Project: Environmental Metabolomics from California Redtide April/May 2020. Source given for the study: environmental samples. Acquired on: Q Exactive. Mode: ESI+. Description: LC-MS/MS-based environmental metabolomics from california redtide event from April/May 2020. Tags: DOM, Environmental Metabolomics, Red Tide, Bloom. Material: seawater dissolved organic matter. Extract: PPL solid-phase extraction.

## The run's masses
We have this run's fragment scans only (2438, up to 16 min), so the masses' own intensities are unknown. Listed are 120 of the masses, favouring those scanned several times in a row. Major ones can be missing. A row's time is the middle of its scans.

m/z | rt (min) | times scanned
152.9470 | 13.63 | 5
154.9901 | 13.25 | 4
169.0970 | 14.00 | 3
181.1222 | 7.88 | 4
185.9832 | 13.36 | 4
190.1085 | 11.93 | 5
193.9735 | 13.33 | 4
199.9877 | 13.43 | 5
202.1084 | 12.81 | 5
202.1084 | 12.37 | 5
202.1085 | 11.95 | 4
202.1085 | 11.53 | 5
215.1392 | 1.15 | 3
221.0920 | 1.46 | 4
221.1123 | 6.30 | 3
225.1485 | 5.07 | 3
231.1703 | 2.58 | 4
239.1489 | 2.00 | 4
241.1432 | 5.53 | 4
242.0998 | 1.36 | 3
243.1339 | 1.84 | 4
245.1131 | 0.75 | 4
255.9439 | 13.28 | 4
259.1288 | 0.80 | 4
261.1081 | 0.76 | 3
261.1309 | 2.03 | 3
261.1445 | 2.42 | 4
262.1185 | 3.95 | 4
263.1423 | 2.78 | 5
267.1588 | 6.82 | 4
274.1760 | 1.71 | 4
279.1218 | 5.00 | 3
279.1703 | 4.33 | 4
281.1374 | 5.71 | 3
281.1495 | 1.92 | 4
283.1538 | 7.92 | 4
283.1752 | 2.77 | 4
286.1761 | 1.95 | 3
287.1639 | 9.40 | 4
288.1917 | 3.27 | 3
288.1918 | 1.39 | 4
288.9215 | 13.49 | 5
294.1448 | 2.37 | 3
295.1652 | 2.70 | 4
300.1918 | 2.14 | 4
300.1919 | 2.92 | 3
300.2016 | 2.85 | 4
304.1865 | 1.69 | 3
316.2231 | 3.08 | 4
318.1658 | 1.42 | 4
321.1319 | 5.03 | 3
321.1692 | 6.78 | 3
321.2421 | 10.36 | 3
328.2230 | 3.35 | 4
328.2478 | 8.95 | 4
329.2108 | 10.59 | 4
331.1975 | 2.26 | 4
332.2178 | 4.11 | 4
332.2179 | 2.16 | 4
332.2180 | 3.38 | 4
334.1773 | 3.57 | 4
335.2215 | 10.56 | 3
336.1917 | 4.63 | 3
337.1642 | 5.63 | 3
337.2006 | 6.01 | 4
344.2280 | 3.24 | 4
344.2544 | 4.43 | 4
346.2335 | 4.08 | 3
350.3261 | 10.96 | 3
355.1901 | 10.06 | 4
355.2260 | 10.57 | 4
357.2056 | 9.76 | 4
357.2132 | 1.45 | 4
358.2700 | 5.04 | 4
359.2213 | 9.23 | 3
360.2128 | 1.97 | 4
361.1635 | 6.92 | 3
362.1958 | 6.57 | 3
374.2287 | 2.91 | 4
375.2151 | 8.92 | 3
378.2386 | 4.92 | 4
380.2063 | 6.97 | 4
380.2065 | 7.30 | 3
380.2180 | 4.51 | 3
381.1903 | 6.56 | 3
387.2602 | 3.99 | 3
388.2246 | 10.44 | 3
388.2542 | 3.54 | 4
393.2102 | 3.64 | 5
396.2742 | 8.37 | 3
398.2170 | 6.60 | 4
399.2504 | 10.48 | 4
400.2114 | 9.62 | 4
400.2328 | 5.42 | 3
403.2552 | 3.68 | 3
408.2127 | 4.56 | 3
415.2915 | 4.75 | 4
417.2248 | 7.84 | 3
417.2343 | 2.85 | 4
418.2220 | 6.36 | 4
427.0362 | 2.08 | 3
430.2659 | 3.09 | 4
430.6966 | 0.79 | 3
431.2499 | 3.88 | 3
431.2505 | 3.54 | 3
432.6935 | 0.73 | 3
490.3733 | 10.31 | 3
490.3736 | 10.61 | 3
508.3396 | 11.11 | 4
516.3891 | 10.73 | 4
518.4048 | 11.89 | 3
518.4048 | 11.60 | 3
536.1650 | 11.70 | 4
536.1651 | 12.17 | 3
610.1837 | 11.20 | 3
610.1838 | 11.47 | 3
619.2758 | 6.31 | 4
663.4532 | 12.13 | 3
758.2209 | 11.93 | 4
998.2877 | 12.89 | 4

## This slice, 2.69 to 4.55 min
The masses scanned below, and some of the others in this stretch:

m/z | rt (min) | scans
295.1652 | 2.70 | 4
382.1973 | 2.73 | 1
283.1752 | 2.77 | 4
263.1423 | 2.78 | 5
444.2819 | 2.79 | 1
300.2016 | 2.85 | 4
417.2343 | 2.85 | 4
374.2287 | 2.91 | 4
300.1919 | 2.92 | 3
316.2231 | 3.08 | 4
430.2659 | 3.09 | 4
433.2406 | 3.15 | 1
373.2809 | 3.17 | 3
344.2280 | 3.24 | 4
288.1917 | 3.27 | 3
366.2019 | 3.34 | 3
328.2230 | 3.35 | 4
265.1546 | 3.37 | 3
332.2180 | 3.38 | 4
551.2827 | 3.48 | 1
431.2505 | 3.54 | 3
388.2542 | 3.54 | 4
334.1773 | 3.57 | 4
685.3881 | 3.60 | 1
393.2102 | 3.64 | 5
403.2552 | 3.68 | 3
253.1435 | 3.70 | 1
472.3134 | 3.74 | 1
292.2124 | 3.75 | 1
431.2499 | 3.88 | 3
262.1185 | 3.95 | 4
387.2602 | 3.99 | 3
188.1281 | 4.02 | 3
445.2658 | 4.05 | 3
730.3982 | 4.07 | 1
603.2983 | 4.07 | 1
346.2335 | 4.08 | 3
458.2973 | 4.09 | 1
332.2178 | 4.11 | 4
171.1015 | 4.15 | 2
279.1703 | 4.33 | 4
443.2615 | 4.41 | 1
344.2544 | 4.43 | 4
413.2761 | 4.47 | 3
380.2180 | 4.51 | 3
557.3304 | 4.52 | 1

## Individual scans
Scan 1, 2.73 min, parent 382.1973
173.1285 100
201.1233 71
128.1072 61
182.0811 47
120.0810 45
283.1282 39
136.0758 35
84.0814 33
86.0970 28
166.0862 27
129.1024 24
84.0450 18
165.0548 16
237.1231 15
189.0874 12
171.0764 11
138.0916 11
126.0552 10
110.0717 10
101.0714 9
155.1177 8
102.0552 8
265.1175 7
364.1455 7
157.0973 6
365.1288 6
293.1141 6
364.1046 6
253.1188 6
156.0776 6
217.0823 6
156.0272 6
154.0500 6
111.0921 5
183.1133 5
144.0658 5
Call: [M+H]+ of C18H27N3O6; a weak lead is Val-Thr-Tyr, CC(C)C(N)C(=O)NC(C(=O)NC(Cc1ccc(O)cc1)C(=O)O)C(C)O or something close to it.
Candidates for C18H27N3O6 [M+H]+, with the chance of each:
Val-Thr-Tyr, CC(C)C(N)C(=O)NC(C(=O)NC(Cc1ccc(O)cc1)C(=O)O)C(C)O, p=0.28
something else, p=0.72
Annotated peaks:
84.0450 = C4H6NO+
84.0814 = C5H10N+
86.0970 = C5H12N+
101.0714 = C4H9N2O+
102.0552 = C4H8NO2+
110.0717 = C5H8N3+
111.0921 = C6H11N2+
120.0810 = C8H10N+
126.0552 = C6H8NO2+
128.1072 = C7H14NO+
129.1024 = C6H13N2O+
136.0758 = C8H10NO+
138.0916 = C8H12NO+
144.0658 = C6H10NO3+
154.0500 = C7H8NO3+
155.1177 = C8H15N2O+
156.0776 = C6H10N3O2+
157.0973 = C7H13N2O2+
165.0548 = C9H9O3+
166.0862 = C9H12NO2+
171.0764 = C7H11N2O3+
173.1285 = C8H17N2O2+
182.0811 = C9H12NO3+
183.1133 = C9H15N2O2+
189.0874 = C7H13N2O4+
201.1233 = C9H17N2O3+
217.0823 = C8H13N2O5+
237.1231 = C12H17N2O3+
253.1188 = C12H17N2O4+
283.1282 = C13H19N2O5+ loss of C5H9NO
293.1141 = C14H17N2O5+ loss of C4H11NO

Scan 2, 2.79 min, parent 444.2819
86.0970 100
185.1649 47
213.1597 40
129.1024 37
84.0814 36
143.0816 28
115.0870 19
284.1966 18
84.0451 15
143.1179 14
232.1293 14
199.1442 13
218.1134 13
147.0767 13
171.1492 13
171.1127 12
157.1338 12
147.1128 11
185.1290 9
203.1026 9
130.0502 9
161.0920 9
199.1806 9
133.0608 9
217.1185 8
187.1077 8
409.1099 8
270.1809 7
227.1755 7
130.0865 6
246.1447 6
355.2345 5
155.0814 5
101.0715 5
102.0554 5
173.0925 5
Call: Best ion formula, uncertain: C20H38N5O6+. Another ion of the same compound would help confirm this.
Annotated peaks:
84.0451 = C4H6NO+
84.0814 = C5H10N+
86.0970 = C5H12N+
101.0715 = C4H9N2O+
102.0554 = C4H8NO2+
115.0870 = C5H11N2O+
129.1024 = C6H13N2O+
130.0502 = C5H8NO3+
130.0865 = C6H12NO2+
133.0608 = C4H9N2O3+
143.0816 = C6H11N2O2+
143.1179 = C7H15N2O+
147.0767 = C5H11N2O3+
147.1128 = C6H15N2O2+
155.0814 = C7H11N2O2+
157.1338 = C8H17N2O+
161.0920 = C6H13N2O3+
171.1127 = C8H15N2O2+
171.1492 = C9H19N2O+
173.0925 = C7H13N2O3+
185.1290 = C9H17N2O2+
185.1649 = C10H21N2O+
187.1077 = C8H15N2O3+
199.1442 = C10H19N2O2+
199.1806 = C11H23N2O+
203.1026 = C8H15N2O4+
213.1597 = C11H21N2O2+
217.1185 = C9H17N2O4+
218.1134 = C8H16N3O4+
227.1755 = C12H23N2O2+
232.1293 = C9H18N3O4+
246.1447 = C10H20N3O4+
270.1809 = C13H24N3O3+
284.1966 = C14H26N3O3+
355.2345 = C17H31N4O4+ loss of C3H7NO2

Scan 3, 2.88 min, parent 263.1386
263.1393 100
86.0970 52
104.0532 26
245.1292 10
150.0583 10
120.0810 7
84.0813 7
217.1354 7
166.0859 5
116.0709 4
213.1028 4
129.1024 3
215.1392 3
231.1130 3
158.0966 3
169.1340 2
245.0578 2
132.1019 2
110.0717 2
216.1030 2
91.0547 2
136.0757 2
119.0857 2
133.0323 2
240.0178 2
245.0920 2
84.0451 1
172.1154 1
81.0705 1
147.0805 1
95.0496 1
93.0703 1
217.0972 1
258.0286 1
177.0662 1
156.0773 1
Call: C14H19N2O3+; most likely C14H18N2O3 as [M+H]+. No structure assigned. Class: Carboxylic acids and derivatives. This scan alone may not settle the call.
Candidates for C14H18N2O3 [M+H]+, with the chance of each:
Prolylyphenylalanine, O=C(O)C(Cc1ccccc1)NC(=O)C1CCCN1, p=0.41
something else, p=0.59
Annotated peaks:
84.0813 = C5H10N+
86.0970 = C5H12N+
116.0709 = C5H10NO2+
120.0810 = C8H10N+
129.1024 = C6H13N2O+
132.1019 = C6H14NO2+
158.0966 = C11H12N+
166.0859 = C9H12NO2+ loss of C5H7NO
213.1028 = C13H13N2O+
231.1130 = C13H15N2O2+ loss of CH4O
245.1292 = C14H17N2O2+ loss of H2O
263.1393 = precursor

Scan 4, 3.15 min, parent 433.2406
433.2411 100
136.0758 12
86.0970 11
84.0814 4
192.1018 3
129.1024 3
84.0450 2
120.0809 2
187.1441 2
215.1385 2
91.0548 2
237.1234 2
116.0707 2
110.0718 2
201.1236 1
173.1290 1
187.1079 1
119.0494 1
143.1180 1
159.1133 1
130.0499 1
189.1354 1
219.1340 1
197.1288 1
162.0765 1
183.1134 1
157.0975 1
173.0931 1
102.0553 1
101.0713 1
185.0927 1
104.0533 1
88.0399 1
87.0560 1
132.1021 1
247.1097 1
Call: Formula candidates: C17H33N6O7+ 0.19. Low-mass fragments fit 173.1290 C8H17N2O2+, 162.0765 C6H12NO4+, 159.1133 C7H15N2O2+, 157.0975 C7H13N2O2+, 143.1180 C7H15N2O+, 136.0758 C8H10NO+, 132.1021 C6H14NO2+, 130.0499 C5H8NO3+, 129.1024 C6H13N2O+, 120.0809 C8H10N+, 116.0707 C5H10NO2+, 102.0553 C4H8NO2+, 101.0713 C4H9N2O+, 91.0548 C7H7+, 88.0399 C3H6NO2+, 87.0560 C3H7N2O+, 86.0970 C5H12N+, 84.0814 C5H10N+, 84.0450 C4H6NO+. Possible markers: 136.0758 (tyrosine immonium), 120.0809 (phenylalanine immonium), 86.0970 (leucine or isoleucine immonium).

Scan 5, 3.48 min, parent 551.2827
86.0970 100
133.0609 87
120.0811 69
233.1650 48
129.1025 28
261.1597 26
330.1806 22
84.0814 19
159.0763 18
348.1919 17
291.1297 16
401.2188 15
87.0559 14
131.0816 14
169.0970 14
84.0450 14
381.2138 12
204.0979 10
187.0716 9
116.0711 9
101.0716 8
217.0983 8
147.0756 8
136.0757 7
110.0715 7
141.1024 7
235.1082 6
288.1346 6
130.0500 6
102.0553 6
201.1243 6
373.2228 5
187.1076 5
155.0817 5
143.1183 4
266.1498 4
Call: Best ion formula, uncertain: C25H39N6O8+. The call may need more than this one scan.
Annotated peaks:
84.0450 = C4H6NO+
84.0814 = C5H10N+
86.0970 = C5H12N+
87.0559 = C3H7N2O+
101.0716 = C4H9N2O+
102.0553 = C4H8NO2+
110.0715 = C5H8N3+
116.0711 = C5H10NO2+
120.0811 = C8H10N+
129.1025 = C6H13N2O+
130.0500 = C5H8NO3+
131.0816 = C5H11N2O2+
133.0609 = C4H9N2O3+
136.0757 = C8H10NO+
141.1024 = C7H13N2O+
143.1183 = C7H15N2O+
155.0817 = C7H11N2O2+
159.0763 = C6H11N2O3+
169.0970 = C8H13N2O2+
187.0716 = C7H11N2O4+
187.1076 = C8H15N2O3+
201.1243 = C9H17N2O3+
204.0979 = C7H14N3O4+
217.0983 = C12H13N2O2+
233.1650 = C14H21N2O+
235.1082 = C12H15N2O3+
261.1597 = C15H21N2O2+
266.1498 = C13H20N3O3+
288.1346 = C15H18N3O3+
291.1297 = C10H19N4O6+
348.1919 = C18H26N3O4+
381.2138 = C18H29N4O5+

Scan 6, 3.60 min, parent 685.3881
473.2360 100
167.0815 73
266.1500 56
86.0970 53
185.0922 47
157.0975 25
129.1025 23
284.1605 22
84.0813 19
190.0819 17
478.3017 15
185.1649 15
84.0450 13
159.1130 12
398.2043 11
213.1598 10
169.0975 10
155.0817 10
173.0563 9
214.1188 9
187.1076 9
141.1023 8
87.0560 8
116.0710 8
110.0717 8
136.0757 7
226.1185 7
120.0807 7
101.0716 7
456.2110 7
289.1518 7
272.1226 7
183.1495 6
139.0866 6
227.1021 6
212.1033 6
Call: Low-mass fragments fit 173.0563 C6H9N2O4+, 169.0975 C8H13N2O2+, 167.0815 C8H11N2O2+, 159.1130 C7H15N2O2+, 157.0975 C7H13N2O2+, 155.0817 C7H11N2O2+, 141.1023 C7H13N2O+, 139.0866 C7H11N2O+, 136.0757 C8H10NO+, 129.1025 C6H13N2O+, 120.0807 C8H10N+, 116.0710 C5H10NO2+, 110.0717 C5H8N3+, 101.0716 C4H9N2O+, 87.0560 C3H7N2O+, 86.0970 C5H12N+, 84.0813 C5H10N+, 84.0450 C4H6NO+. Possible markers: 86.0970 (leucine or isoleucine immonium), 84.0813 (lysine or pipecolate immonium).

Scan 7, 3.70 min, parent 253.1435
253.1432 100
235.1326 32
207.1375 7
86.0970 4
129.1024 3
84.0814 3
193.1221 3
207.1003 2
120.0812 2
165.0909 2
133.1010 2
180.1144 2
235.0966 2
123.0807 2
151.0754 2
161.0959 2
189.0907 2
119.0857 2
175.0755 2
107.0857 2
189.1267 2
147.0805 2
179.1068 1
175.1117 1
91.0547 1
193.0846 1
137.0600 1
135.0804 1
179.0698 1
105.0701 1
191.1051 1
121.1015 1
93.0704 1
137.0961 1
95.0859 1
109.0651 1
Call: Best formula C14H20O4 as [M+H]+; not identified further.
Annotated peaks:
91.0547 = C7H7+
107.0857 = C8H11+
119.0857 = C9H11+
123.0807 = C8H11O+
133.1010 = C10H13+
135.0804 = C9H11O+
137.0600 = C8H9O2+
147.0805 = C10H11O+
151.0754 = C9H11O2+
161.0959 = C11H13O+ loss of C3H8O3
165.0909 = C10H13O2+ loss of C4H8O2
175.0755 = C11H11O2+
175.1117 = C12H15O+ loss of C2H6O3
179.1068 = C11H15O2+ loss of C3H6O2
189.0907 = C12H13O2+
189.1267 = C13H17O+ loss of CH2O2 + H2O
193.1221 = C12H17O2+ loss of C2H4O2
207.1375 = C13H19O2+ loss of CH2O2
235.1326 = C14H19O3+ loss of H2O
253.1432 = precursor

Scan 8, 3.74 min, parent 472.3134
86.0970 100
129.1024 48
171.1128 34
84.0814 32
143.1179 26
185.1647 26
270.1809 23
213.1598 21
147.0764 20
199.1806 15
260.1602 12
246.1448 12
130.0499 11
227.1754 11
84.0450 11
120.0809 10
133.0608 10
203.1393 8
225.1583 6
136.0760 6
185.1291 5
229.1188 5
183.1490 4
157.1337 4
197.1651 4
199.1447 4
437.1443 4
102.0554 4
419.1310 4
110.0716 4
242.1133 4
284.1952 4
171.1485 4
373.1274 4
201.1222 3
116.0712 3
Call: C22H42N5O6+; most likely C22H41N5O6 as [M+H]+. No structure assigned.
Annotated peaks:
84.0450 = C4H6NO+
84.0814 = C5H10N+
86.0970 = C5H12N+
120.0809 = C8H10N+
129.1024 = C6H13N2O+
130.0499 = C5H8NO3+
133.0608 = C4H9N2O3+
136.0760 = C8H10NO+
143.1179 = C7H15N2O+
147.0764 = C5H11N2O3+
157.1337 = C8H17N2O+
171.1128 = C8H15N2O2+
183.1490 = C10H19N2O+
185.1291 = C9H17N2O2+
185.1647 = C10H21N2O+
197.1651 = C11H21N2O+
199.1447 = C10H19N2O2+
199.1806 = C11H23N2O+
203.1393 = C9H19N2O3+
213.1598 = C11H21N2O2+
227.1754 = C12H23N2O2+
229.1188 = C10H17N2O4+
246.1448 = C10H20N3O4+
260.1602 = C11H22N3O4+
270.1809 = C13H24N3O3+

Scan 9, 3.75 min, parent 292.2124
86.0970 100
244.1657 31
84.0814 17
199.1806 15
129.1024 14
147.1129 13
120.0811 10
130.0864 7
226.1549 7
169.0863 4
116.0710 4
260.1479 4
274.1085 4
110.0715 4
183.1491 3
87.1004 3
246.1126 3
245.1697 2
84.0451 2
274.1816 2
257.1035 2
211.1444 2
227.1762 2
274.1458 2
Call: Low-mass fragments fit 130.0864 C6H12NO2+, 129.1024 C6H13N2O+, 86.0970 C5H12N+, 84.0814 C5H10N+. Possible markers: 86.0970 (leucine or isoleucine immonium), 84.0814 (lysine or pipecolate immonium).

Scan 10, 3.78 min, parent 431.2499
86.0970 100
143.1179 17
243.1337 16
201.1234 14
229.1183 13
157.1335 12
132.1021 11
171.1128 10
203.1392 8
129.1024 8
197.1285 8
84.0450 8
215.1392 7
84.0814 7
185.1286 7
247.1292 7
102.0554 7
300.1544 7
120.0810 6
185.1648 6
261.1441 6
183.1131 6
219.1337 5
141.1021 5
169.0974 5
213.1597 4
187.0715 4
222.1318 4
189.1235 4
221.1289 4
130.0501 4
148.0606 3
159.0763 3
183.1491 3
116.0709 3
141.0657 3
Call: C19H35N4O7+; most likely C19H34N4O7 as [M+H]+. No structure assigned.
Annotated peaks:
84.0450 = C4H6NO+
84.0814 = C5H10N+
86.0970 = C5H12N+
102.0554 = C4H8NO2+
120.0810 = C8H10N+
129.1024 = C6H13N2O+
132.1021 = C6H14NO2+
141.1021 = C7H13N2O+
143.1179 = C7H15N2O+
157.1335 = C8H17N2O+
169.0974 = C8H13N2O2+
171.1128 = C8H15N2O2+
183.1131 = C9H15N2O2+
185.1286 = C9H17N2O2+
185.1648 = C10H21N2O+
187.0715 = C7H11N2O4+
197.1285 = C10H17N2O2+
201.1234 = C9H17N2O3+
203.1392 = C9H19N2O3+
213.1597 = C11H21N2O2+
215.1392 = C10H19N2O3+
219.1337 = C9H19N2O4+
229.1183 = C10H17N2O4+
243.1337 = C11H19N2O4+
247.1292 = C10H19N2O5+
261.1441 = C11H21N2O5+

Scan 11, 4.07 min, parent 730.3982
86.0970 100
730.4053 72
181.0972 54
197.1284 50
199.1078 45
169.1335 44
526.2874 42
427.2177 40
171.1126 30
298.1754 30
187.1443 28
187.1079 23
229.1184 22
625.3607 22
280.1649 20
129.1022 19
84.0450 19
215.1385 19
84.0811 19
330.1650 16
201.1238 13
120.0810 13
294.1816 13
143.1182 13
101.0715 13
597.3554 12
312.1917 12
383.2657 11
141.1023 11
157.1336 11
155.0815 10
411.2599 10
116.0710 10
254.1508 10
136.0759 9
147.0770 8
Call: Low-mass fragments fit 157.1336 C8H17N2O+, 155.0815 C7H11N2O2+, 147.0770 C5H11N2O3+, 143.1182 C7H15N2O+, 141.1023 C7H13N2O+, 136.0759 C8H10NO+, 129.1022 C6H13N2O+, 120.0810 C8H10N+, 116.0710 C5H10NO2+, 101.0715 C4H9N2O+, 86.0970 C5H12N+, 84.0811 C5H10N+, 84.0450 C4H6NO+. Possible markers: 86.0970 (leucine or isoleucine immonium), 84.0811 (lysine or pipecolate immonium), 84.0450 (glutamate or glutamine fragment).

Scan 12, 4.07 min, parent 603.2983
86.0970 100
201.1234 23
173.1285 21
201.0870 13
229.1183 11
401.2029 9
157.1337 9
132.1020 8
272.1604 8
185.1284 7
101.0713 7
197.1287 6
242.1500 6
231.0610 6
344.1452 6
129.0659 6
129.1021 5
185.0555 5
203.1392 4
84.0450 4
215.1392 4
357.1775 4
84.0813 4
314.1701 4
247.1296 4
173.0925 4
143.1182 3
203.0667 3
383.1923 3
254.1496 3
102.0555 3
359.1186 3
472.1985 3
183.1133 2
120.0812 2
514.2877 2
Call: C25H43N6O11+; most likely C25H42N6O11 as [M+H]+. No structure assigned.
Annotated peaks:
84.0450 = C4H6NO+
86.0970 = C5H12N+
101.0713 = C4H9N2O+
129.0659 = C5H9N2O2+
129.1021 = C6H13N2O+
132.1020 = C6H14NO2+
157.1337 = C8H17N2O+
173.1285 = C8H17N2O2+
185.0555 = C7H9N2O4+
185.1284 = C9H17N2O2+
197.1287 = C10H17N2O2+
201.0870 = C8H13N2O4+
201.1234 = C9H17N2O3+
203.1392 = C9H19N2O3+
215.1392 = C10H19N2O3+
229.1183 = C10H17N2O4+
231.0610 = C8H11N2O6+
242.1500 = C11H20N3O3+
272.1604 = C12H22N3O4+
344.1452 = C14H22N3O7+

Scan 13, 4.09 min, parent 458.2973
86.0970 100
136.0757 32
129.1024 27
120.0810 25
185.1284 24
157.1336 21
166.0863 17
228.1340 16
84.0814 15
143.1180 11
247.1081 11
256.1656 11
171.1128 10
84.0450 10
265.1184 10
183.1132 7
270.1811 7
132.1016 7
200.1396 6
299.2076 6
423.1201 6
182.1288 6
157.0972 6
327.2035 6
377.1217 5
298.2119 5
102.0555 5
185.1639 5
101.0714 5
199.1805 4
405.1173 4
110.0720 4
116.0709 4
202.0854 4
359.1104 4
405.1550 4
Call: Best ion formula, uncertain: C21H40N5O6+.
Annotated peaks:
84.0450 = C4H6NO+
84.0814 = C5H10N+
86.0970 = C5H12N+
101.0714 = C4H9N2O+
102.0555 = C4H8NO2+
110.0720 = C5H8N3+
116.0709 = C5H10NO2+
120.0810 = C8H10N+
129.1024 = C6H13N2O+
132.1016 = C6H14NO2+
136.0757 = C8H10NO+
143.1180 = C7H15N2O+
157.0972 = C7H13N2O2+
157.1336 = C8H17N2O+
166.0863 = C9H12NO2+
171.1128 = C8H15N2O2+
182.1288 = C9H16N3O+
183.1132 = C9H15N2O2+
185.1284 = C9H17N2O2+
199.1805 = C11H23N2O+
200.1396 = C9H18N3O2+
228.1340 = C10H18N3O3+
247.1081 = C13H15N2O3+
256.1656 = C12H22N3O3+
270.1811 = C13H24N3O3+
298.2119 = C15H28N3O3+
299.2076 = C14H27N4O3+
327.2035 = C15H27N4O4+

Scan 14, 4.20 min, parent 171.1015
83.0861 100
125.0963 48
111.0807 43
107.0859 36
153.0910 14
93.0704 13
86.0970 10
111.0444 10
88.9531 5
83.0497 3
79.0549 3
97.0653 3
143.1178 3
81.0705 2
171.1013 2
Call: Neutral losses: H2O to 153.0910, CH2O2 to 125.0963, C2H4O2 to 111.0807, CH2O2 + H2O to 107.0859. Low-mass fragments fit 125.0963 C8H13O+, 111.0807 C7H11O+, 111.0444 C6H7O2+, 107.0859 C8H11+, 93.0704 C7H9+, 83.0861 C6H11+.

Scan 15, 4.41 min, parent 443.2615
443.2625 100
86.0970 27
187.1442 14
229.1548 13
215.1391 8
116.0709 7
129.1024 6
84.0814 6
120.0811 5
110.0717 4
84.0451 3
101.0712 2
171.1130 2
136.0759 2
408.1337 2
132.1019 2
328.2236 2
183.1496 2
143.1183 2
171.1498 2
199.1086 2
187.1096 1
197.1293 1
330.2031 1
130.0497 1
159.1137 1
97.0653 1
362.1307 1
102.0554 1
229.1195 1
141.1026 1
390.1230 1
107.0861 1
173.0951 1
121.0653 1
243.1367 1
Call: Formula candidates: C19H35N6O6+ 0.10. Low-mass fragments fit 171.1498 C9H19N2O+, 171.1130 C8H15N2O2+, 143.1183 C7H15N2O+, 136.0759 C8H10NO+, 132.1019 C6H14NO2+, 129.1024 C6H13N2O+, 120.0811 C8H10N+, 116.0709 C5H10NO2+, 110.0717 C5H8N3+, 101.0712 C4H9N2O+, 86.0970 C5H12N+, 84.0814 C5H10N+, 84.0451 C4H6NO+. Possible markers: 120.0811 (phenylalanine immonium), 86.0970 (leucine or isoleucine immonium), 84.0814 (lysine or pipecolate immonium).

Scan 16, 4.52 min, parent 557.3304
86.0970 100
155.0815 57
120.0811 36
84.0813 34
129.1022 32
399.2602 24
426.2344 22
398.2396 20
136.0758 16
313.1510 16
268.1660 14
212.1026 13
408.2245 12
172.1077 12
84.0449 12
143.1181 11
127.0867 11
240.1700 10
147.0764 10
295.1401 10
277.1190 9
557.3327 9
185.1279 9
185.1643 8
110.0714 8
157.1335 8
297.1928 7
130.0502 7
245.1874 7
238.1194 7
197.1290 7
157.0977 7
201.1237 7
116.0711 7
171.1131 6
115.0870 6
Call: Low-mass fragments fit 172.1077 C7H14N3O2+, 171.1131 C8H15N2O2+, 157.1335 C8H17N2O+, 157.0977 C7H13N2O2+, 155.0815 C7H11N2O2+, 147.0764 C5H11N2O3+, 143.1181 C7H15N2O+, 136.0758 C8H10NO+, 130.0502 C5H8NO3+, 129.1022 C6H13N2O+, 127.0867 C6H11N2O+, 120.0811 C8H10N+, 116.0711 C5H10NO2+, 115.0870 C5H11N2O+, 110.0714 C5H8N3+, 86.0970 C5H12N+, 84.0813 C5H10N+, 84.0449 C4H6NO+. Possible markers: 136.0758 (tyrosine immonium), 120.0811 (phenylalanine immonium), 86.0970 (leucine or isoleucine immonium).

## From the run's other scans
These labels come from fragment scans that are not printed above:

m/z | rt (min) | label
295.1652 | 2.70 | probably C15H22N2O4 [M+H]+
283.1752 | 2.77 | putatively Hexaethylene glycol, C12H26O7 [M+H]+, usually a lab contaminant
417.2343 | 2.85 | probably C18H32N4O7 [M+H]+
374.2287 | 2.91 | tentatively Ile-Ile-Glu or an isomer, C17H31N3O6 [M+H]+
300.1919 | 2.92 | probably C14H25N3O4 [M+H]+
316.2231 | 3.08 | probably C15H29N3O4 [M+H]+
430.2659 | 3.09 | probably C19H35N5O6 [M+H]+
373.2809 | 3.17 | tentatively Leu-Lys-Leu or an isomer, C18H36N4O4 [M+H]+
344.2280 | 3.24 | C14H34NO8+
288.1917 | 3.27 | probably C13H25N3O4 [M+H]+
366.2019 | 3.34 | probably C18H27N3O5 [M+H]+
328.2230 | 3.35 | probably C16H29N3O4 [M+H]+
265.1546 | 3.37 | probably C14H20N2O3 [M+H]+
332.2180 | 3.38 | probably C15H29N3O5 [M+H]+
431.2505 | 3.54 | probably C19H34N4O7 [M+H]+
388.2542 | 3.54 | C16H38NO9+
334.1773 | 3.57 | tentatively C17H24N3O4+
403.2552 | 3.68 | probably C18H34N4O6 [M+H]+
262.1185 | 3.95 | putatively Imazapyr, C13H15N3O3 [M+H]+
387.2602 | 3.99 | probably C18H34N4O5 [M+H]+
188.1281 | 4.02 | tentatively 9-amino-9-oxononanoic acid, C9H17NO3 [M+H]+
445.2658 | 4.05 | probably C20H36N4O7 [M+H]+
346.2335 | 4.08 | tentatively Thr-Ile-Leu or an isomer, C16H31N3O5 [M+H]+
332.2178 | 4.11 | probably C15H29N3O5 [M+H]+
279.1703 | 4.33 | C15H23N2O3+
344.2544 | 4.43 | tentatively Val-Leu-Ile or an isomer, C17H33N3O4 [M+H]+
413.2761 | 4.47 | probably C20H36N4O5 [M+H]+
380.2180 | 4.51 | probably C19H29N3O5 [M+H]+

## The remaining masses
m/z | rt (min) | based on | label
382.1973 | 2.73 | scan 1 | tentatively Val-Thr-Tyr or an isomer, C18H27N3O6 [M+H]+
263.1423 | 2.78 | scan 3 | probably C14H18N2O3 [M+H]+
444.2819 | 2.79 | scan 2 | tentatively C20H38N5O6+
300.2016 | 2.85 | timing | probably [M+NH4]+ of the molecule that gives 283.1752 (putatively Hexaethylene glycol), usually a lab contaminant
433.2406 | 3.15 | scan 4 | unknown
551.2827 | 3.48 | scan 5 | tentatively C25H39N6O8+
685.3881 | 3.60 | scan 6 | unknown
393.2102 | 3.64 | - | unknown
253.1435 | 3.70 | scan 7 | probably C14H20O4 [M+H]+
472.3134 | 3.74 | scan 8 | probably C22H41N5O6 [M+H]+
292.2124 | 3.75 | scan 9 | unknown
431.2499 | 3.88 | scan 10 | probably C19H34N4O7 [M+H]+
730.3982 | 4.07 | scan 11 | unknown
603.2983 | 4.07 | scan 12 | probably C25H42N6O11 [M+H]+
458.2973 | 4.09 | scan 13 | tentatively C21H40N5O6+
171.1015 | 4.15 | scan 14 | unknown
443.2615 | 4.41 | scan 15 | unknown
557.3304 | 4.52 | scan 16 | unknown

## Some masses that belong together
- At 2.77 min, 2 masses probably come from one molecule, putatively Hexaethylene glycol (C12H26O7), usually a lab contaminant: 283.1752 [M+H]+ and 300.2016 [M+NH4]+.